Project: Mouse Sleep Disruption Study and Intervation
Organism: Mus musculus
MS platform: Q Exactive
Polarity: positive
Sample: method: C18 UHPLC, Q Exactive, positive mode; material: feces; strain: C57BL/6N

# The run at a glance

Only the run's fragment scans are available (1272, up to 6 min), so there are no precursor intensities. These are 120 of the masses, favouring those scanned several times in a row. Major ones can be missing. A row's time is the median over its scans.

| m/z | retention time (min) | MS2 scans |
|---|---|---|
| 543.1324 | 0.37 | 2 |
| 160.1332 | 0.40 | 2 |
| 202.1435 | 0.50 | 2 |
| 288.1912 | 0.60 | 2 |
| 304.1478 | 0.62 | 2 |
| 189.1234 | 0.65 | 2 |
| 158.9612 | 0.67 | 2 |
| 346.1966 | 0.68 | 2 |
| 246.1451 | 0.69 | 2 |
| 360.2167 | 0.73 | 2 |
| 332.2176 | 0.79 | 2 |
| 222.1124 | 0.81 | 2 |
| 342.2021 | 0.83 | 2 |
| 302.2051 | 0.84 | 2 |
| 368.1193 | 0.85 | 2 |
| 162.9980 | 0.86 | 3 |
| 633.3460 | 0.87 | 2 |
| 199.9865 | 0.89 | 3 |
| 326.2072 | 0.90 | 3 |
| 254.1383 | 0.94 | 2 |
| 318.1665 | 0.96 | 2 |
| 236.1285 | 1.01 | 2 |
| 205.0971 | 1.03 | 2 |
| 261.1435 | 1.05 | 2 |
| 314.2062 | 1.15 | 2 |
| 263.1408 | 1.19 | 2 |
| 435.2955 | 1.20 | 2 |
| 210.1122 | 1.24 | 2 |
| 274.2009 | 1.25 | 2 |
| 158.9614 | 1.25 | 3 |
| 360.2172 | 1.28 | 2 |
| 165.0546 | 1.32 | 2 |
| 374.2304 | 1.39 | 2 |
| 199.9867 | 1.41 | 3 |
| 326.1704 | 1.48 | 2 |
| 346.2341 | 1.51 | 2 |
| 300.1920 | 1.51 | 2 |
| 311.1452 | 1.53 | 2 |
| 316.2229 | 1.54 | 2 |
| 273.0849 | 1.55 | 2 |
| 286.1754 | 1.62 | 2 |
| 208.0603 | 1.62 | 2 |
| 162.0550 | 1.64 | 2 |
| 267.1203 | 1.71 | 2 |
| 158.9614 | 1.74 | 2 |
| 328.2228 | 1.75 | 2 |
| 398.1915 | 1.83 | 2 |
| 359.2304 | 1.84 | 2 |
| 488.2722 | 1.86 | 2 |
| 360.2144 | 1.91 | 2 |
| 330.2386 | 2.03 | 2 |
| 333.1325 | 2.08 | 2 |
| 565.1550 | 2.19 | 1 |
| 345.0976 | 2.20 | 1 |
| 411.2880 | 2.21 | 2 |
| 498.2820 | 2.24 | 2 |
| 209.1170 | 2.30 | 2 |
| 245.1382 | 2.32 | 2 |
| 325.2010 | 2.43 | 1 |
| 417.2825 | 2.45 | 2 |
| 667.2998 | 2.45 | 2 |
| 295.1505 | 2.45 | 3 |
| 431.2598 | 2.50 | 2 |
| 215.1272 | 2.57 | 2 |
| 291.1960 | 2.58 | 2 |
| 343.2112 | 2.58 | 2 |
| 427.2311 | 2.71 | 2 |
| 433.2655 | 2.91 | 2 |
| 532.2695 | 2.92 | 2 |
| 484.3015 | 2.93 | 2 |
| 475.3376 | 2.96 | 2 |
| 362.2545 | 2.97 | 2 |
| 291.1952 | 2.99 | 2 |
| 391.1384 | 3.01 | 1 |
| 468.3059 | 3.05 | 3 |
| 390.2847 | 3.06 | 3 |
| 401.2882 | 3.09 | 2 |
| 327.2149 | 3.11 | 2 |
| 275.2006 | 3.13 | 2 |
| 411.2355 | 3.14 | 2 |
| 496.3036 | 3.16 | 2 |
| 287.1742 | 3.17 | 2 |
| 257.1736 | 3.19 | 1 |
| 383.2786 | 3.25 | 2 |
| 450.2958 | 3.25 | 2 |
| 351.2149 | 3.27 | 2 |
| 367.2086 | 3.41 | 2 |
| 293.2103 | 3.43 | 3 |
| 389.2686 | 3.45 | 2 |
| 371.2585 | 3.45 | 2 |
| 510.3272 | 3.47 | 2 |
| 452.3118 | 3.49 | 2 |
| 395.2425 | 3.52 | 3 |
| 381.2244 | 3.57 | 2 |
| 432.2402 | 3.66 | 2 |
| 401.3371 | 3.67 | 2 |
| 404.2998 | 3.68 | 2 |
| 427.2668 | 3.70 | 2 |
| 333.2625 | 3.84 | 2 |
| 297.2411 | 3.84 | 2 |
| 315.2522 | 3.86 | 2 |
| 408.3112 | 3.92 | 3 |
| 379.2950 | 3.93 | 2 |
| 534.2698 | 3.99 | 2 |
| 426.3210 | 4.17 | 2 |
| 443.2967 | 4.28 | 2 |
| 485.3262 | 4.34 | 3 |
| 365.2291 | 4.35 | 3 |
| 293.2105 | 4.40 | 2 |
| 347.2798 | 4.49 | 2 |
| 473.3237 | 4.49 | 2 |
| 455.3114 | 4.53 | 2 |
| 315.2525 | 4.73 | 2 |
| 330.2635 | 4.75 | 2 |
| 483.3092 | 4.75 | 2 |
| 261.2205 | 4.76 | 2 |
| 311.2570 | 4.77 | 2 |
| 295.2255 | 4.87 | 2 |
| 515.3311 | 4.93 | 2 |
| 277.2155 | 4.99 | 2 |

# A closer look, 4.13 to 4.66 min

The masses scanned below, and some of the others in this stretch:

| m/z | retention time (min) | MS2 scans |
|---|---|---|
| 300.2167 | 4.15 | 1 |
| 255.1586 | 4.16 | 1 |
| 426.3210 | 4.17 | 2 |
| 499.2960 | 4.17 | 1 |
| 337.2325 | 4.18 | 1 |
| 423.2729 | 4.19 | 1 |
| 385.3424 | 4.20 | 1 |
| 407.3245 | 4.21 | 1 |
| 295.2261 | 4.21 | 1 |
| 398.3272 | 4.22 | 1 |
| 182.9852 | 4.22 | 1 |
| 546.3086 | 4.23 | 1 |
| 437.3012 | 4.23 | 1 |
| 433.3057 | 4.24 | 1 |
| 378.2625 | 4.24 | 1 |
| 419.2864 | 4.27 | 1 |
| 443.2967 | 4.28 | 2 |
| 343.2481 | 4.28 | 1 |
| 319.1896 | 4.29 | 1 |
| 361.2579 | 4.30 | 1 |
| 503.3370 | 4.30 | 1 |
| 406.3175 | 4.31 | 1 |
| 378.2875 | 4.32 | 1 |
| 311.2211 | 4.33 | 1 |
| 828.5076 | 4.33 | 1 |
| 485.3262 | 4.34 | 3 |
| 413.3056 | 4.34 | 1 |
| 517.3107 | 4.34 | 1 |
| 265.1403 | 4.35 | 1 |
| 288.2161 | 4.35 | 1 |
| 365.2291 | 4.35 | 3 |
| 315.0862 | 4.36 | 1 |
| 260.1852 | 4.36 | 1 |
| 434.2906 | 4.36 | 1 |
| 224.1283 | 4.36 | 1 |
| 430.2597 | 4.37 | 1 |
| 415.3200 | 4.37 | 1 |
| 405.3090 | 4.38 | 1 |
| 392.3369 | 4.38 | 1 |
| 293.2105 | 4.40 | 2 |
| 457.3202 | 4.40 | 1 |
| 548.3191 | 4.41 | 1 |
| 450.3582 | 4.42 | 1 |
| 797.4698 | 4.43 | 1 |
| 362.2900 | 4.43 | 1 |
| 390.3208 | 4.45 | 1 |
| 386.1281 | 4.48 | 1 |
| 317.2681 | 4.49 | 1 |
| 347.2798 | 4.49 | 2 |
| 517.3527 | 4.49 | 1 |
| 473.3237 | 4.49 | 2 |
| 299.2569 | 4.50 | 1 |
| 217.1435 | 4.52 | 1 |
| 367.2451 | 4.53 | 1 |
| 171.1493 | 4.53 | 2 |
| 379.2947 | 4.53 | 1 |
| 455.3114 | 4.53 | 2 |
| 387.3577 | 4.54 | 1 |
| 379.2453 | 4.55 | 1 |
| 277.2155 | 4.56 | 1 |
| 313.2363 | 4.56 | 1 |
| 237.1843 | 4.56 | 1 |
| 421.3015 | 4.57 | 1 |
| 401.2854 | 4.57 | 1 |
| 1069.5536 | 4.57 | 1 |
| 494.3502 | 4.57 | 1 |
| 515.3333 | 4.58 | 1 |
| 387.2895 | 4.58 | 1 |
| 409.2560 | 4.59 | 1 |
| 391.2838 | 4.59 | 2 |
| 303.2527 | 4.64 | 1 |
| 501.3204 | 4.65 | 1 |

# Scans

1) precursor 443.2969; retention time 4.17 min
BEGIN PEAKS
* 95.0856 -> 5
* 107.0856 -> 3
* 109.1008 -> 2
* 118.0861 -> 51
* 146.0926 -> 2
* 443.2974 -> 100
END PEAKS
Fragments with one fitting formula: 118.0861 C5H12NO2+, 95.0856 C7H11+. No formula scored well. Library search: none.

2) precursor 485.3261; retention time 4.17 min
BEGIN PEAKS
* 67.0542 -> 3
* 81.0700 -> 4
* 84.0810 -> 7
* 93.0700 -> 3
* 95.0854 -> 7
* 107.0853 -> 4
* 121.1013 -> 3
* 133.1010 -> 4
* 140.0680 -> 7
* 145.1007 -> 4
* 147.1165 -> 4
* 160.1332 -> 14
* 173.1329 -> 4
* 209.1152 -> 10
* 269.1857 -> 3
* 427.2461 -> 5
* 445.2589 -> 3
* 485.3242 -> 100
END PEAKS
Fragments with one fitting formula: 173.1329 C13H17+, 147.1165 C11H15+, 145.1007 C11H13+, 133.1010 C10H13+, 107.0853 C8H11+, 95.0854 C7H11+, 93.0700 C7H9+, 84.0810 C5H10N+, 81.0700 C6H9+, 67.0542 C5H7+. Commonly read as 84.0810 (lysine or pipecolate immonium), though other structures fit. No formula scored well. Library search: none.

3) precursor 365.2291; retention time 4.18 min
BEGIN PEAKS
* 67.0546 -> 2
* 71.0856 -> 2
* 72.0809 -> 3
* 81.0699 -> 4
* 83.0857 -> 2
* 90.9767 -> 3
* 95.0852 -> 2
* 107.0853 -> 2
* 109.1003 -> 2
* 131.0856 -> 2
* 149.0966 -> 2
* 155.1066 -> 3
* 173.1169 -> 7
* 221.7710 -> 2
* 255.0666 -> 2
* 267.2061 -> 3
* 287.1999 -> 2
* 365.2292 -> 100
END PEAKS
Best ion formula, uncertain: C19H34NaO5+. This ion alone may not settle the call. Confidence 0.59.
Fragment ions: 67.0546 C5H7+ | 71.0856 C5H11+ | 81.0699 C6H9+ | 83.0857 C6H11+ | 95.0852 C7H11+ | 107.0853 C8H11+ | 109.1003 C8H13+ | 131.0856 C10H11+ | 149.0966 C10H13O+ | 155.1066 C9H15O2+ | 173.1169 C9H17O3+ | 287.1999 C19H27O2+ | 365.2292 C19H34NaO5+ (precursor)

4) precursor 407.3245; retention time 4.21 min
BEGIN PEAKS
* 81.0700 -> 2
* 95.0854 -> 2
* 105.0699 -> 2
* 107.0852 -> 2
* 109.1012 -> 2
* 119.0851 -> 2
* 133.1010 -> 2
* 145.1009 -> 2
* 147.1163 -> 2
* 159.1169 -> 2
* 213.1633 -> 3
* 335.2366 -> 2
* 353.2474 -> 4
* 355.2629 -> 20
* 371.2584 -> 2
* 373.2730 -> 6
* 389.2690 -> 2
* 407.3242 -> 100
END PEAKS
Fragments with one fitting formula: 159.1169 C12H15+, 147.1163 C11H15+, 145.1009 C11H13+, 133.1010 C10H13+, 119.0851 C9H11+, 109.1012 C8H13+, 107.0852 C8H11+, 105.0699 C8H9+, 95.0854 C7H11+, 81.0700 C6H9+. No formula scored well. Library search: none.

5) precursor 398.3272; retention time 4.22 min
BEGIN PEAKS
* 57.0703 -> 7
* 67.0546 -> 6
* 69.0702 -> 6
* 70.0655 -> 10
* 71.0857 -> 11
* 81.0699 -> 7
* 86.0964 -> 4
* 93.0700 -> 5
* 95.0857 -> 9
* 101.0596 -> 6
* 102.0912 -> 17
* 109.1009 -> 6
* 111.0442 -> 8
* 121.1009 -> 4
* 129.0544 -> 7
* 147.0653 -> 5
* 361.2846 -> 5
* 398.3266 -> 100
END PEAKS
Best ion formula, uncertain: C23H44NO4+. A better scan would help confirm this. Confidence 0.84.
Fragment ions: 57.0703 C4H9+ | 67.0546 C5H7+ | 69.0702 C5H9+ | 70.0655 C4H8N+ | 71.0857 C5H11+ | 81.0699 C6H9+ | 86.0964 C5H12N+ | 93.0700 C7H9+ | 95.0857 C7H11+ | 101.0596 C5H9O2+ | 102.0912 C5H12NO+ | 109.1009 C8H13+ | 111.0442 C6H7O2+ | 129.0544 C6H9O3+ | 147.0653 C6H11O4+ | 398.3266 C23H44NO4+ (precursor)

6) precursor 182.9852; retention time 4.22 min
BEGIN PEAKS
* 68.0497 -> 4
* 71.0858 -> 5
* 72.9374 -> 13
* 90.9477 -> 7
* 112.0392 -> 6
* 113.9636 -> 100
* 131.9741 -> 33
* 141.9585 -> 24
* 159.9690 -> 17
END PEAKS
Likely inorganic or metal-containing ion. Confidence 0.80.

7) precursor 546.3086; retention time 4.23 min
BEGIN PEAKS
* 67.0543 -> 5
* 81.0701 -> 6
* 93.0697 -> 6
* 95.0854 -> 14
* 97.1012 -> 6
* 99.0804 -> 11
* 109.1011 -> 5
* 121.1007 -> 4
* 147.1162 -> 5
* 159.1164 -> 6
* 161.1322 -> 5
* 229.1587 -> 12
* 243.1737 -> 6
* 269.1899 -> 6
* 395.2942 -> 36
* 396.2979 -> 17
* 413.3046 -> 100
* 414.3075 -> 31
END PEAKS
Best ion formula, uncertain: C27H48NO8S+.

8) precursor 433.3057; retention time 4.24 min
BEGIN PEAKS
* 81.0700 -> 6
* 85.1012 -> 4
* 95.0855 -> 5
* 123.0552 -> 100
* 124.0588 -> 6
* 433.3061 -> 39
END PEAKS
Best ion formula, uncertain: C25H41N2O4+. Confidence 0.59.
Fragment ions: 81.0700 C6H9+ | 85.1012 C6H13+ | 95.0855 C7H11+ | 123.0552 C6H7N2O+ | 433.3061 C25H41N2O4+ (precursor)

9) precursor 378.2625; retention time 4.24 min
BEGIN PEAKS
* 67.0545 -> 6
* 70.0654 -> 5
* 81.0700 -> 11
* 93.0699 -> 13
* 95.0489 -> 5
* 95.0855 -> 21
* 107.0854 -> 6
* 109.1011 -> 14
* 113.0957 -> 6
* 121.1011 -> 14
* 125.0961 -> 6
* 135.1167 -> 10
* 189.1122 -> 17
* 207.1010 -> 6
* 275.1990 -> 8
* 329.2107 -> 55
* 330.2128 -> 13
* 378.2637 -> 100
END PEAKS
Likely formula C22H32O4 ([M+NH4]+, ion C22H36NO4+). Confidence 0.72.
Fragment ions: 67.0545 C5H7+ | 81.0700 C6H9+ | 93.0699 C7H9+ | 95.0489 C6H7O+ | 95.0855 C7H11+ | 107.0854 C8H11+ | 109.1011 C8H13+ | 113.0957 C7H13O+ | 125.0961 C8H13O+ | 135.1167 C10H15+ | 189.1122 C9H17O4+ | 207.1010 C12H15O3+ | 275.1990 C18H27O2+ | 329.2107 C21H29O3+ | 378.2637 C22H36NO4+ (precursor)

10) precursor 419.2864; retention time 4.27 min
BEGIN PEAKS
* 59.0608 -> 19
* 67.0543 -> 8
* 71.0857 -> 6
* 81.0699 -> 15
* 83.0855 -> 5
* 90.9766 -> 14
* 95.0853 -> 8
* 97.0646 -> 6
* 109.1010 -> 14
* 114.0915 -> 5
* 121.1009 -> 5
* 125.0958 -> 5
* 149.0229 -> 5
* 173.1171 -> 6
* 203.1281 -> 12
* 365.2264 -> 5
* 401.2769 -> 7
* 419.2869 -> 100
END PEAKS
Best ion formula, uncertain: C22H40N2NaO4+. This ion alone may not settle the call. Confidence 0.82.
Fragment ions: 59.0608 C2H7N2+ | 67.0543 C5H7+ | 71.0857 C5H11+ | 81.0699 C6H9+ | 83.0855 C6H11+ | 95.0853 C7H11+ | 97.0646 C6H9O+ | 109.1010 C8H13+ | 114.0915 C6H12NO+ | 125.0958 C8H13O+ | 149.0229 C8H5O3+ | 173.1171 C9H17O3+ | 203.1281 C10H19O4+ | 401.2769 C22H38N2NaO3+ loss of H2O | 419.2869 C22H40N2NaO4+ (precursor)

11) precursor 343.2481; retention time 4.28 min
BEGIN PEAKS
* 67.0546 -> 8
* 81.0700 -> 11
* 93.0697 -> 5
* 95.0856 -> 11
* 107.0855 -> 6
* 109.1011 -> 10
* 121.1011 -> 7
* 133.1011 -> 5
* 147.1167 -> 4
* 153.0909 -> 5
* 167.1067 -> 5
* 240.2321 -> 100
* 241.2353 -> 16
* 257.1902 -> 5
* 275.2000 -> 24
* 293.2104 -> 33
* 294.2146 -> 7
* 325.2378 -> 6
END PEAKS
Likely formula C19H34O5 ([M+H]+, ion C19H35O5+). Some main peaks are unassigned, so the spectrum may be mixed.

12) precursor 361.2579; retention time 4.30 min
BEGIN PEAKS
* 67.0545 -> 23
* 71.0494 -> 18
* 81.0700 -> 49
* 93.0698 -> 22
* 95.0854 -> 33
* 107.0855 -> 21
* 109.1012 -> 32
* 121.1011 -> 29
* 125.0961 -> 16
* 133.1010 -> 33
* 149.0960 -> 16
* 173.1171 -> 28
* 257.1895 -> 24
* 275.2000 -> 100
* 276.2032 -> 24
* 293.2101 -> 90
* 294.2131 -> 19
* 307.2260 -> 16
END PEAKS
A weak lead: FA 18:1;O4 methyl ester, C19H36O6, [M+H]+. Confidence 0.58.
Fragment ions: 67.0545 C5H7+ | 71.0494 C4H7O+ | 81.0700 C6H9+ | 93.0698 C7H9+ | 95.0854 C7H11+ | 107.0855 C8H11+ | 109.1012 C8H13+ | 125.0961 C8H13O+ | 133.1010 C10H13+ | 149.0960 C10H13O+ | 173.1171 C9H17O3+ | 257.1895 C18H25O+ | 275.2000 C18H27O2+ | 293.2101 C18H29O3+ | 307.2260 C19H31O3+ loss of 3 H2O

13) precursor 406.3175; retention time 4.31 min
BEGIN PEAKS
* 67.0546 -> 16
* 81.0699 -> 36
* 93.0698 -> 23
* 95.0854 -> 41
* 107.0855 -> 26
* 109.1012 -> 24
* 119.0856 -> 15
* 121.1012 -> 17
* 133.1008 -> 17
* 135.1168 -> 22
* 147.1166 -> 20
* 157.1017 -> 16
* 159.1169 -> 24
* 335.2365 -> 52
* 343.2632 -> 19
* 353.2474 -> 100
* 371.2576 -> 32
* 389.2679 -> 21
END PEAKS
Fragments with one fitting formula: 159.1169 C12H15+, 157.1017 C12H13+, 147.1166 C11H15+, 135.1168 C10H15+, 133.1008 C10H13+, 119.0856 C9H11+, 109.1012 C8H13+, 107.0855 C8H11+, 95.0854 C7H11+, 93.0698 C7H9+, 81.0699 C6H9+, 67.0546 C5H7+. No formula scored well. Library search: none.

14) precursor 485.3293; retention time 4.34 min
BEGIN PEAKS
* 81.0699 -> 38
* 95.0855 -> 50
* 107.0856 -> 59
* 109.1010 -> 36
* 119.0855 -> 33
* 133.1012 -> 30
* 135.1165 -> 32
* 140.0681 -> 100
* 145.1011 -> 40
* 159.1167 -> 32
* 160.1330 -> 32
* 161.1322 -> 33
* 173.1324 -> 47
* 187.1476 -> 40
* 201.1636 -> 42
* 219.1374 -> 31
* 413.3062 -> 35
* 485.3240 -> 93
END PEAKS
Composition C30H45O5+; not identified further. Confidence 0.92.
Fragment ions: 81.0699 C6H9+ | 95.0855 C7H11+ | 107.0856 C8H11+ | 109.1010 C8H13+ | 119.0855 C9H11+ | 133.1012 C10H13+ | 135.1165 C10H15+ | 145.1011 C11H13+ | 159.1167 C12H15+ | 161.1322 C12H17+ | 173.1324 C13H17+ | 187.1476 C14H19+ | 201.1636 C15H21+ | 219.1374 C14H19O2+ | 413.3062 C27H41O3+ loss of C3H4O2 | 485.3240 C30H45O5+ (precursor)

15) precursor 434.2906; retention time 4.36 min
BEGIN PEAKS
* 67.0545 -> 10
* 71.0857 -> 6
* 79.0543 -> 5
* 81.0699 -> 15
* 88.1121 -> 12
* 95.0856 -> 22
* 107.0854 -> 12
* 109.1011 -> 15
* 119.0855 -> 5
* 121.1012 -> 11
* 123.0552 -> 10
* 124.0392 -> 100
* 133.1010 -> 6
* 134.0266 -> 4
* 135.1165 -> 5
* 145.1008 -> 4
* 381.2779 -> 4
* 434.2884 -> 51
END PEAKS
Best ion formula, uncertain: C25H40NO5+. The call may need more than this one scan. Confidence 0.55.
Fragment ions: 67.0545 C5H7+ | 71.0857 C5H11+ | 79.0543 C6H7+ | 81.0699 C6H9+ | 88.1121 C5H14N+ | 95.0856 C7H11+ | 107.0854 C8H11+ | 109.1011 C8H13+ | 119.0855 C9H11+ | 124.0392 C6H6NO2+ | 133.1010 C10H13+ | 135.1165 C10H15+ | 145.1008 C11H13+ | 434.2884 C25H40NO5+ (precursor)

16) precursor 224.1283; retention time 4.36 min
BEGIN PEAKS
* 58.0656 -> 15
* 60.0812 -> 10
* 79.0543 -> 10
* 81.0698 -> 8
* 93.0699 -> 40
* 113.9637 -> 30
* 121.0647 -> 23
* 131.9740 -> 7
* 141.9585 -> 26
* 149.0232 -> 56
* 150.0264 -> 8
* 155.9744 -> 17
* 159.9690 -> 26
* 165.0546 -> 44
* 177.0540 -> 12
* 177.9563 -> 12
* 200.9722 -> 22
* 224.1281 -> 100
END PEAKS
Composition C12H18NO3+; not identified further. A better scan would help confirm this.

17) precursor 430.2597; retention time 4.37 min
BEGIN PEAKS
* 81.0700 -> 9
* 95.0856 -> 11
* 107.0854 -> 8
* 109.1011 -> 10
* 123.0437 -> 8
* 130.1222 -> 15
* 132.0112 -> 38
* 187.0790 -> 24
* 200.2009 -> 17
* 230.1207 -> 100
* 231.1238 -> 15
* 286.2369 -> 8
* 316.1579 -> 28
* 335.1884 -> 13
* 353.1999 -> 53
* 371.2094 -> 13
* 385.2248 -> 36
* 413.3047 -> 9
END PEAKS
Fragments with one fitting formula: 109.1011 C8H13+, 107.0854 C8H11+, 95.0856 C7H11+, 81.0700 C6H9+. No formula scored well. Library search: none.

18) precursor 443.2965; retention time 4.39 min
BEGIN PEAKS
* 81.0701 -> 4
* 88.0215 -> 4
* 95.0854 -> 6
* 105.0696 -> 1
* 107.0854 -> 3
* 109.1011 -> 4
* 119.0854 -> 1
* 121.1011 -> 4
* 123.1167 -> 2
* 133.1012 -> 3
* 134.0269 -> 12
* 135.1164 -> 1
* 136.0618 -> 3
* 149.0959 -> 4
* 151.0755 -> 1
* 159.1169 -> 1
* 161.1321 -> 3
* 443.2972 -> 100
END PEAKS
Fragments with one fitting formula: 161.1321 C12H17+, 159.1169 C12H15+, 135.1164 C10H15+, 133.1012 C10H13+, 123.1167 C9H15+, 119.0854 C9H11+, 109.1011 C8H13+, 107.0854 C8H11+, 105.0696 C8H9+, 95.0854 C7H11+, 81.0701 C6H9+. No formula scored well. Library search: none.

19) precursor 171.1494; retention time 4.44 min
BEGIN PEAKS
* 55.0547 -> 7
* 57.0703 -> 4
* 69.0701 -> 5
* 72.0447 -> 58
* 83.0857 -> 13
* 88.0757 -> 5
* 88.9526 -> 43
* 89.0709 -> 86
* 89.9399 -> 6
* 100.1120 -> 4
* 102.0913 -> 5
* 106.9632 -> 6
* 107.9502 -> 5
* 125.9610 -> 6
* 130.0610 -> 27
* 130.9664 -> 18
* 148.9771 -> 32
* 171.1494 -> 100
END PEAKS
Likely formula C9H18N2O ([M+H]+, ion C9H19N2O+). Confidence 0.88.
Fragment ions: 55.0547 C4H7+ | 57.0703 C4H9+ | 69.0701 C5H9+ | 72.0447 C3H6NO+ loss of C6H13N | 83.0857 C6H11+ loss of C3H8N2O | 88.0757 C4H10NO+ loss of C5H9N | 89.0709 C3H9N2O+ loss of C6H10 | 100.1120 C6H14N+ loss of C3H5NO | 102.0913 C5H12NO+ loss of C4H7N | 171.1494 C9H19N2O+ (precursor)
Chance of each structure for C9H18N2O [M+H]+: 32% 3-Cyclohexyl-1,1-dimethylurea, CN(C)C(=O)NC1CCCCC1 | 4% 1-Cyclohexyl-3-ethylurea, CCNC(=O)NC1CCCCC1 | 64% something else

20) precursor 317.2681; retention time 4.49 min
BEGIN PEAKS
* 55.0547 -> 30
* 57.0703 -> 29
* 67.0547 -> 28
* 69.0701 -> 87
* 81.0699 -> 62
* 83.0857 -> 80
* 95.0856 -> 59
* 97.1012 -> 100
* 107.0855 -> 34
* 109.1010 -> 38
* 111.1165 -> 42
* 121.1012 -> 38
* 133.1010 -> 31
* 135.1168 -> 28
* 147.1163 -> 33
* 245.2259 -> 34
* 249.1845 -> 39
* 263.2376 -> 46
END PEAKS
[M+H]+ of C18H36O4; probably 9,10-Dihydroxystearic acid, CCCCCCCCC(O)C(O)CCCCCCCC(=O)O or a near isomer. Confidence 0.83. Class: Fatty Acyls.
Fragment ions: 55.0547 C4H7+ | 57.0703 C4H9+ | 67.0547 C5H7+ | 69.0701 C5H9+ | 81.0699 C6H9+ | 83.0857 C6H11+ | 95.0856 C7H11+ | 97.1012 C7H13+ | 107.0855 C8H11+ | 109.1010 C8H13+ | 111.1165 C8H15+ | 133.1010 C10H13+ | 135.1168 C10H15+ | 147.1163 C11H15+ | 245.2259 C18H29+ | 263.2376 C18H31O+ loss of 3 H2O

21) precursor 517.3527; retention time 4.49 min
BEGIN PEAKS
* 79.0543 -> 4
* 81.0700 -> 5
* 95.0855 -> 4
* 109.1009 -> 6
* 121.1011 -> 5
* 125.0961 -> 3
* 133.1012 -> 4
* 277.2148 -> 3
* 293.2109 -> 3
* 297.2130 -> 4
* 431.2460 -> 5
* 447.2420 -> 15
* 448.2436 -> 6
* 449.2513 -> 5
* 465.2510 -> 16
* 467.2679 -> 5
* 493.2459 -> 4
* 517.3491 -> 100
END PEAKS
Best ion formula, uncertain: C29H50NaO6+. A better scan would help confirm this.

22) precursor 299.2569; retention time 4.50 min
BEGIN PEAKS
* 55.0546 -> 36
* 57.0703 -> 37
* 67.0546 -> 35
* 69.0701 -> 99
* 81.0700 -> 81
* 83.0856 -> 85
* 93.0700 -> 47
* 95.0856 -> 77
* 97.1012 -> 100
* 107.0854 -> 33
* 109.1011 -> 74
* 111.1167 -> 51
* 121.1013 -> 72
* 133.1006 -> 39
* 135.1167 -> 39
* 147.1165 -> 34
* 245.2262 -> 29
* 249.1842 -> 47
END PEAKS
Comes out with scan 20, and the two masses fit one molecule, C18H36O4, as [M+H]+ there and [M+H-H2O]+ here. So this ion is probably C18H35O3+.
Fragment ions: 55.0546 C4H7+ | 57.0703 C4H9+ | 67.0546 C5H7+ | 69.0701 C5H9+ | 81.0700 C6H9+ | 83.0856 C6H11+ | 93.0700 C7H9+ | 95.0856 C7H11+ | 97.1012 C7H13+ | 107.0854 C8H11+ | 109.1011 C8H13+ | 111.1167 C8H15+ | 133.1006 C10H13+ | 135.1167 C10H15+ | 147.1165 C11H15+ | 245.2262 C18H29+ loss of 3 H2O

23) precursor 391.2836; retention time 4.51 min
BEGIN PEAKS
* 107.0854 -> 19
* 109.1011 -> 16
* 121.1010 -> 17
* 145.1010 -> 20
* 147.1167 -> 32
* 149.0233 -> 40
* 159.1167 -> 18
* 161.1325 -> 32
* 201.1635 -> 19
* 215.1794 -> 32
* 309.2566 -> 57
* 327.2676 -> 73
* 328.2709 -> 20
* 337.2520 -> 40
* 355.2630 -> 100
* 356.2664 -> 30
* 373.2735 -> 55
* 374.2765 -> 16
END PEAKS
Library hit: 12-Ketolithocholic acid; C24H38O4; [M+H]+; CC(CCC(=O)O)C1CCC2C3CCC4CC(O)CCC4(C)C3CC(=O)C12C. (Lipids and lipid-like molecules > Steroids and steroid derivatives).
Fragment ions: 107.0854 C8H11+ | 109.1011 C8H13+ | 145.1010 C11H13+ | 147.1167 C11H15+ | 159.1167 C12H15+ | 161.1325 C12H17+ | 201.1635 C15H21+ | 215.1794 C16H23+ | 309.2566 C23H33+ | 327.2676 C23H35O+ loss of CH2O2 + H2O | 337.2520 C24H33O+ loss of 3 H2O | 355.2630 C24H35O2+ loss of 2 H2O | 373.2735 C24H37O3+ loss of H2O

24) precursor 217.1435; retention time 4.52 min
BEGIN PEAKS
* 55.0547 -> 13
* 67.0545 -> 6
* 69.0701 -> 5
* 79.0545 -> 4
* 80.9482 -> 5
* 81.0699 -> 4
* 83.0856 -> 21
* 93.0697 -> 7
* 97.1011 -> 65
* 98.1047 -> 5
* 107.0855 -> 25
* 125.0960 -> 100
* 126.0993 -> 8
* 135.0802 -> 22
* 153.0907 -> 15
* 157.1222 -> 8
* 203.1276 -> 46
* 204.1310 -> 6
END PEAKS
[M+H]+ of C11H20O4, probably Dimethyl azelate, COC(=O)CCCCCCCC(=O)OC. Confidence 0.70. Class: Fatty Acyls.
Fragment ions: 55.0547 C4H7+ | 67.0545 C5H7+ | 69.0701 C5H9+ | 79.0545 C6H7+ | 81.0699 C6H9+ | 83.0856 C6H11+ | 93.0697 C7H9+ | 97.1011 C7H13+ | 107.0855 C8H11+ | 125.0960 C8H13O+ loss of C3H8O3 | 135.0802 C9H11O+ | 153.0907 C9H13O2+ | 157.1222 C9H17O2+ loss of C2H4O2 | 203.1276 C10H19O4+ loss of CH2
Chance of each structure for C11H20O4 [M+H]+: 70% Dimethyl azelate, COC(=O)CCCCCCCC(=O)OC | 4% 10-Methoxy-10-oxodecanoic acid, COC(=O)CCCCCCCCC(=O)O | 26% something else

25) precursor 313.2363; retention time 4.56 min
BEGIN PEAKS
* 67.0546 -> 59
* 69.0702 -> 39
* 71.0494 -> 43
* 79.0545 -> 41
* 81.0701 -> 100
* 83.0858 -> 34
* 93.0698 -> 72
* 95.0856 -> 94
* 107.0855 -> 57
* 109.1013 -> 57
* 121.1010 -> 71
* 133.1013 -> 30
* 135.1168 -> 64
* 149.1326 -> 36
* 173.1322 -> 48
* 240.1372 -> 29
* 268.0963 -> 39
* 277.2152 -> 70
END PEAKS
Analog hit: FA 18:2;O | [M+H]+ | delta +15.9949 | +O. So [M+H]+ of C18H32O4. Treat the relationship as a lead only.
Fragment ions: 67.0546 C5H7+ | 69.0702 C5H9+ | 71.0494 C4H7O+ | 79.0545 C6H7+ | 81.0701 C6H9+ | 83.0858 C6H11+ | 93.0698 C7H9+ | 95.0856 C7H11+ | 107.0855 C8H11+ | 109.1013 C8H13+ | 133.1013 C10H13+ | 135.1168 C10H15+ | 149.1326 C11H17+ | 277.2152 C18H29O2+ loss of 2 H2O

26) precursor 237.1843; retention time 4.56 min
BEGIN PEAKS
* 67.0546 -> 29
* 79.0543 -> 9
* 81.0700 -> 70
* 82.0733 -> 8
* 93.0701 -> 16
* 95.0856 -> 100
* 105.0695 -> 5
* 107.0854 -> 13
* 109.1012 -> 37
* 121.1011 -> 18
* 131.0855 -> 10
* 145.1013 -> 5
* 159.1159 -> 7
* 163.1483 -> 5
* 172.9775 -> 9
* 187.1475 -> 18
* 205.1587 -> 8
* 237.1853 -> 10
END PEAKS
Composition C15H25O2+; not identified further. Confidence 1.00.
Fragment ions: 67.0546 C5H7+ | 79.0543 C6H7+ | 81.0700 C6H9+ | 93.0701 C7H9+ | 95.0856 C7H11+ | 105.0695 C8H9+ | 107.0854 C8H11+ | 109.1012 C8H13+ | 159.1159 C12H15+ | 163.1483 C12H19+ loss of C3H6O2 | 187.1475 C14H19+ | 205.1587 C14H21O+ loss of CH4O | 237.1853 C15H25O2+ (precursor)

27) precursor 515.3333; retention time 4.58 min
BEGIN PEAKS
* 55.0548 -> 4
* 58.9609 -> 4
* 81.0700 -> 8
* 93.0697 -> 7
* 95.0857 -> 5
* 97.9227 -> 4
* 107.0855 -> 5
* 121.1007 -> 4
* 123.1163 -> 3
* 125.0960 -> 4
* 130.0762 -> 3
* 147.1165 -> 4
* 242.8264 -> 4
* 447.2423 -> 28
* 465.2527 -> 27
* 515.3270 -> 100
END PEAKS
Fragments with one fitting formula: 147.1165 C11H15+, 123.1163 C9H15+, 107.0855 C8H11+, 95.0857 C7H11+, 93.0697 C7H9+, 81.0700 C6H9+, 55.0548 C4H7+. No formula scored well. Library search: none.

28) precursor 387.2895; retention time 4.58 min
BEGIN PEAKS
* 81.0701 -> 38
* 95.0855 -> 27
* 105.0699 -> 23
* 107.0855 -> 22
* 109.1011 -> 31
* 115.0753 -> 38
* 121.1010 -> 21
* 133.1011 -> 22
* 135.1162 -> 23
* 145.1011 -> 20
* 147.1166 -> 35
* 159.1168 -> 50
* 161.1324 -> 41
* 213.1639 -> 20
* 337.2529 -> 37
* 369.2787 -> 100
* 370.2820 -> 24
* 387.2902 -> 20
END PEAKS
Composition C25H39O3+; not identified further. Confidence 1.00. Class: Steroids and steroid derivatives.
Fragment ions: 81.0701 C6H9+ | 95.0855 C7H11+ | 105.0699 C8H9+ | 107.0855 C8H11+ | 109.1011 C8H13+ | 115.0753 C6H11O2+ | 133.1011 C10H13+ | 135.1162 C10H15+ | 145.1011 C11H13+ | 147.1166 C11H15+ | 159.1168 C12H15+ | 161.1324 C12H17+ | 213.1639 C16H21+ | 337.2529 C24H33O+ | 369.2787 C25H37O2+ loss of H2O | 387.2902 C25H39O3+ (precursor)

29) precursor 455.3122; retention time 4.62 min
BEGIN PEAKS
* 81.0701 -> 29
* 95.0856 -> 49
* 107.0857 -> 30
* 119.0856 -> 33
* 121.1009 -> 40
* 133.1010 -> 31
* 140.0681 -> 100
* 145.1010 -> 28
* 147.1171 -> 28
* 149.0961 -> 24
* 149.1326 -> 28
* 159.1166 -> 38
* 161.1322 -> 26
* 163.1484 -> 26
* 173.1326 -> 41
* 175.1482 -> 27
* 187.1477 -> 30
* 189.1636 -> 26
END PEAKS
Composition C29H43O4+; not identified further. Confidence 1.00.
Fragment ions: 81.0701 C6H9+ | 95.0856 C7H11+ | 107.0857 C8H11+ | 119.0856 C9H11+ | 133.1010 C10H13+ | 145.1010 C11H13+ | 147.1171 C11H15+ | 149.0961 C10H13O+ | 149.1326 C11H17+ | 159.1166 C12H15+ | 161.1322 C12H17+ | 163.1484 C12H19+ | 173.1326 C13H17+ | 175.1482 C13H19+ | 187.1477 C14H19+ | 189.1636 C14H21+

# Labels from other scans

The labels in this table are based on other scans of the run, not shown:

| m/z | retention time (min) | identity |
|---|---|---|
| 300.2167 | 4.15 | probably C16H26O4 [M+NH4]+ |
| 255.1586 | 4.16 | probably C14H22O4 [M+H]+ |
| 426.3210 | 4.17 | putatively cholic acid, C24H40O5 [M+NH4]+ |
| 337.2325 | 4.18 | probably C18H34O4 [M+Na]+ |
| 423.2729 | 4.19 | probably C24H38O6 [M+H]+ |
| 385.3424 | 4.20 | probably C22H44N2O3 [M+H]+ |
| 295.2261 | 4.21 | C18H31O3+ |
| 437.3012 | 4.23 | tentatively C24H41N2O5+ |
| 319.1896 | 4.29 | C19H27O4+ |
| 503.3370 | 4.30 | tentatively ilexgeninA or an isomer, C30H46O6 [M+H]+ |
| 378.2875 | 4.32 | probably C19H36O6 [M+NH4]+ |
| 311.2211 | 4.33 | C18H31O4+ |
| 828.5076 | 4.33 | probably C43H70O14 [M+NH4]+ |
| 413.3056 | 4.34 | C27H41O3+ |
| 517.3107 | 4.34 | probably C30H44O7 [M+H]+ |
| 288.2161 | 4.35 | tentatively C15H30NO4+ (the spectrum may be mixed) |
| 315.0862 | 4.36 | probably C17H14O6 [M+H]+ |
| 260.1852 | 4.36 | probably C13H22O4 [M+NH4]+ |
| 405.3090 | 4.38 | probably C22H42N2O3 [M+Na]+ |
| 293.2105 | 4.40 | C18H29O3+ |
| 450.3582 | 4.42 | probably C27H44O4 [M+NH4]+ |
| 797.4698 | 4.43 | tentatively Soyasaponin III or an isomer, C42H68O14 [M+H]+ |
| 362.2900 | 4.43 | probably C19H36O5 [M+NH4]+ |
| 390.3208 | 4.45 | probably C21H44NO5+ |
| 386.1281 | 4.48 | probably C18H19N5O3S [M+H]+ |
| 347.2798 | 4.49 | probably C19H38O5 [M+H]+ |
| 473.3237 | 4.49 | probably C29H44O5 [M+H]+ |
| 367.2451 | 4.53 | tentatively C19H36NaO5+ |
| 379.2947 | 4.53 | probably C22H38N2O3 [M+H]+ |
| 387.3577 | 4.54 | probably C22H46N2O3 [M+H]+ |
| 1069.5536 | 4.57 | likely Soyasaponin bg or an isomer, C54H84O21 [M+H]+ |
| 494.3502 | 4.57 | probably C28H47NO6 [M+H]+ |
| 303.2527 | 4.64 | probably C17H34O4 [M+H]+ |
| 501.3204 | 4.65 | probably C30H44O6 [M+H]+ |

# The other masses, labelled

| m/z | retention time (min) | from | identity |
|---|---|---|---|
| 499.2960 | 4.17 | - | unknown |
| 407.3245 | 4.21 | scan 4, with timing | probably [M+Na]+ of the molecule that gives 385.3424 (C22H44N2O3) |
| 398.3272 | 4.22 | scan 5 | tentatively C23H44NO4+ |
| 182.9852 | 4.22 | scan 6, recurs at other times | probably an inorganic or metal-containing ion (perhaps background, or a peak's tail) |
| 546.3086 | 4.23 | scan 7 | tentatively C27H48NO8S+ |
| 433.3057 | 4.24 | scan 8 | tentatively C25H41N2O4+ |
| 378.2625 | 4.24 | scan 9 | probably C22H32O4 [M+NH4]+ |
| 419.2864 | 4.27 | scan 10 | tentatively C22H40N2NaO4+ |
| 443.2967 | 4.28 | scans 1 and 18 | unknown |
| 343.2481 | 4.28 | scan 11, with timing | probably [M+H-H2O]+ of the molecule that gives 378.2875 (C19H36O6) |
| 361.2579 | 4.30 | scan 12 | tentatively FA 18:1;O4 methyl ester, C19H36O6 [M+H]+ |
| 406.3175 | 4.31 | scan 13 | unknown |
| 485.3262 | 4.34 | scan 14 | C30H45O5+ |
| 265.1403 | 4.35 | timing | probably [M+Na]+ of the molecule that gives 260.1852 (C13H22O4) |
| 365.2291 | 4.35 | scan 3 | tentatively C19H34NaO5+ |
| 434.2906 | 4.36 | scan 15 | tentatively C25H40NO5+ |
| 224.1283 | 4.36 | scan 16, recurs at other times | probably C12H18NO3+ (perhaps background, or a peak's tail) |
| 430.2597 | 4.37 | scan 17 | unknown |
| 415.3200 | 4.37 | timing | probably [M+H-H2O]+ of the molecule that gives 450.3582 (C27H44O4) |
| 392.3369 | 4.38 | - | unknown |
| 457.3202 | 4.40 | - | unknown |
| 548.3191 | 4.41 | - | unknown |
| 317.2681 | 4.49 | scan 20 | likely 9,10-Dihydroxystearic acid or an isomer, C18H36O4 [M+H]+ |
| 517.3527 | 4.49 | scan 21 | tentatively C29H50NaO6+ |
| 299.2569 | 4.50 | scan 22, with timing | probably [M+H-H2O]+ of the molecule that gives 317.2681 (likely 9,10-Dihydroxystearic acid or an isomer) |
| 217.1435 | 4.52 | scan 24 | likely Dimethyl azelate, C11H20O4 [M+H]+ |
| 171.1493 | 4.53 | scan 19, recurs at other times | probably C9H18N2O [M+H]+ (perhaps background, or a peak's tail) |
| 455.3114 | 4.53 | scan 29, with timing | probably [M+H-H2O]+ of the molecule that gives 473.3237 (C29H44O5) |
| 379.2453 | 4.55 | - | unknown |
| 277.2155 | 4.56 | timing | probably [M+H-2H2O]+ of the molecule that gives 313.2363 (C18H32O4) |
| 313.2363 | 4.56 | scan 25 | probably C18H32O4 [M+H]+ |
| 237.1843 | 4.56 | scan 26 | C15H25O2+ |
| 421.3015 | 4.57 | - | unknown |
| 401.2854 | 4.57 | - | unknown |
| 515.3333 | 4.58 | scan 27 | unknown |
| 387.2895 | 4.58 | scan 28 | C25H39O3+ |
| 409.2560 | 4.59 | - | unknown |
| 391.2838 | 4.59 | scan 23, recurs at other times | putatively 12-Ketolithocholic acid, C24H38O4 [M+H]+ (perhaps background, or a peak's tail) |

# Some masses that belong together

- At 4.20 min, 2 masses probably come from one molecule, C22H44N2O3: 385.3424 [M+H]+ and 407.3245 [M+Na]+.
- At 4.32 min, 2 masses probably come from one molecule, C19H36O6: 378.2875 [M+NH4]+ and 343.2481 [M+H-H2O]+.
- At 4.36 min, 2 masses probably come from one molecule, C13H22O4: 260.1852 [M+NH4]+ and 265.1403 [M+Na]+.
- At 4.42 min, 2 masses probably come from one molecule, C27H44O4: 450.3582 [M+NH4]+ and 415.3200 [M+H-H2O]+.
- At 4.49 min, 2 masses probably come from one molecule, likely 9,10-Dihydroxystearic acid or an isomer (C18H36O4): 317.2681 [M+H]+ and 299.2569 [M+H-H2O]+.
- At 4.49 min, 2 masses probably come from one molecule, C29H44O5: 473.3237 [M+H]+ and 455.3114 [M+H-H2O]+.
- At 4.56 min, 2 masses probably come from one molecule, C18H32O4: 313.2363 [M+H]+ and 277.2155 [M+H-2H2O]+.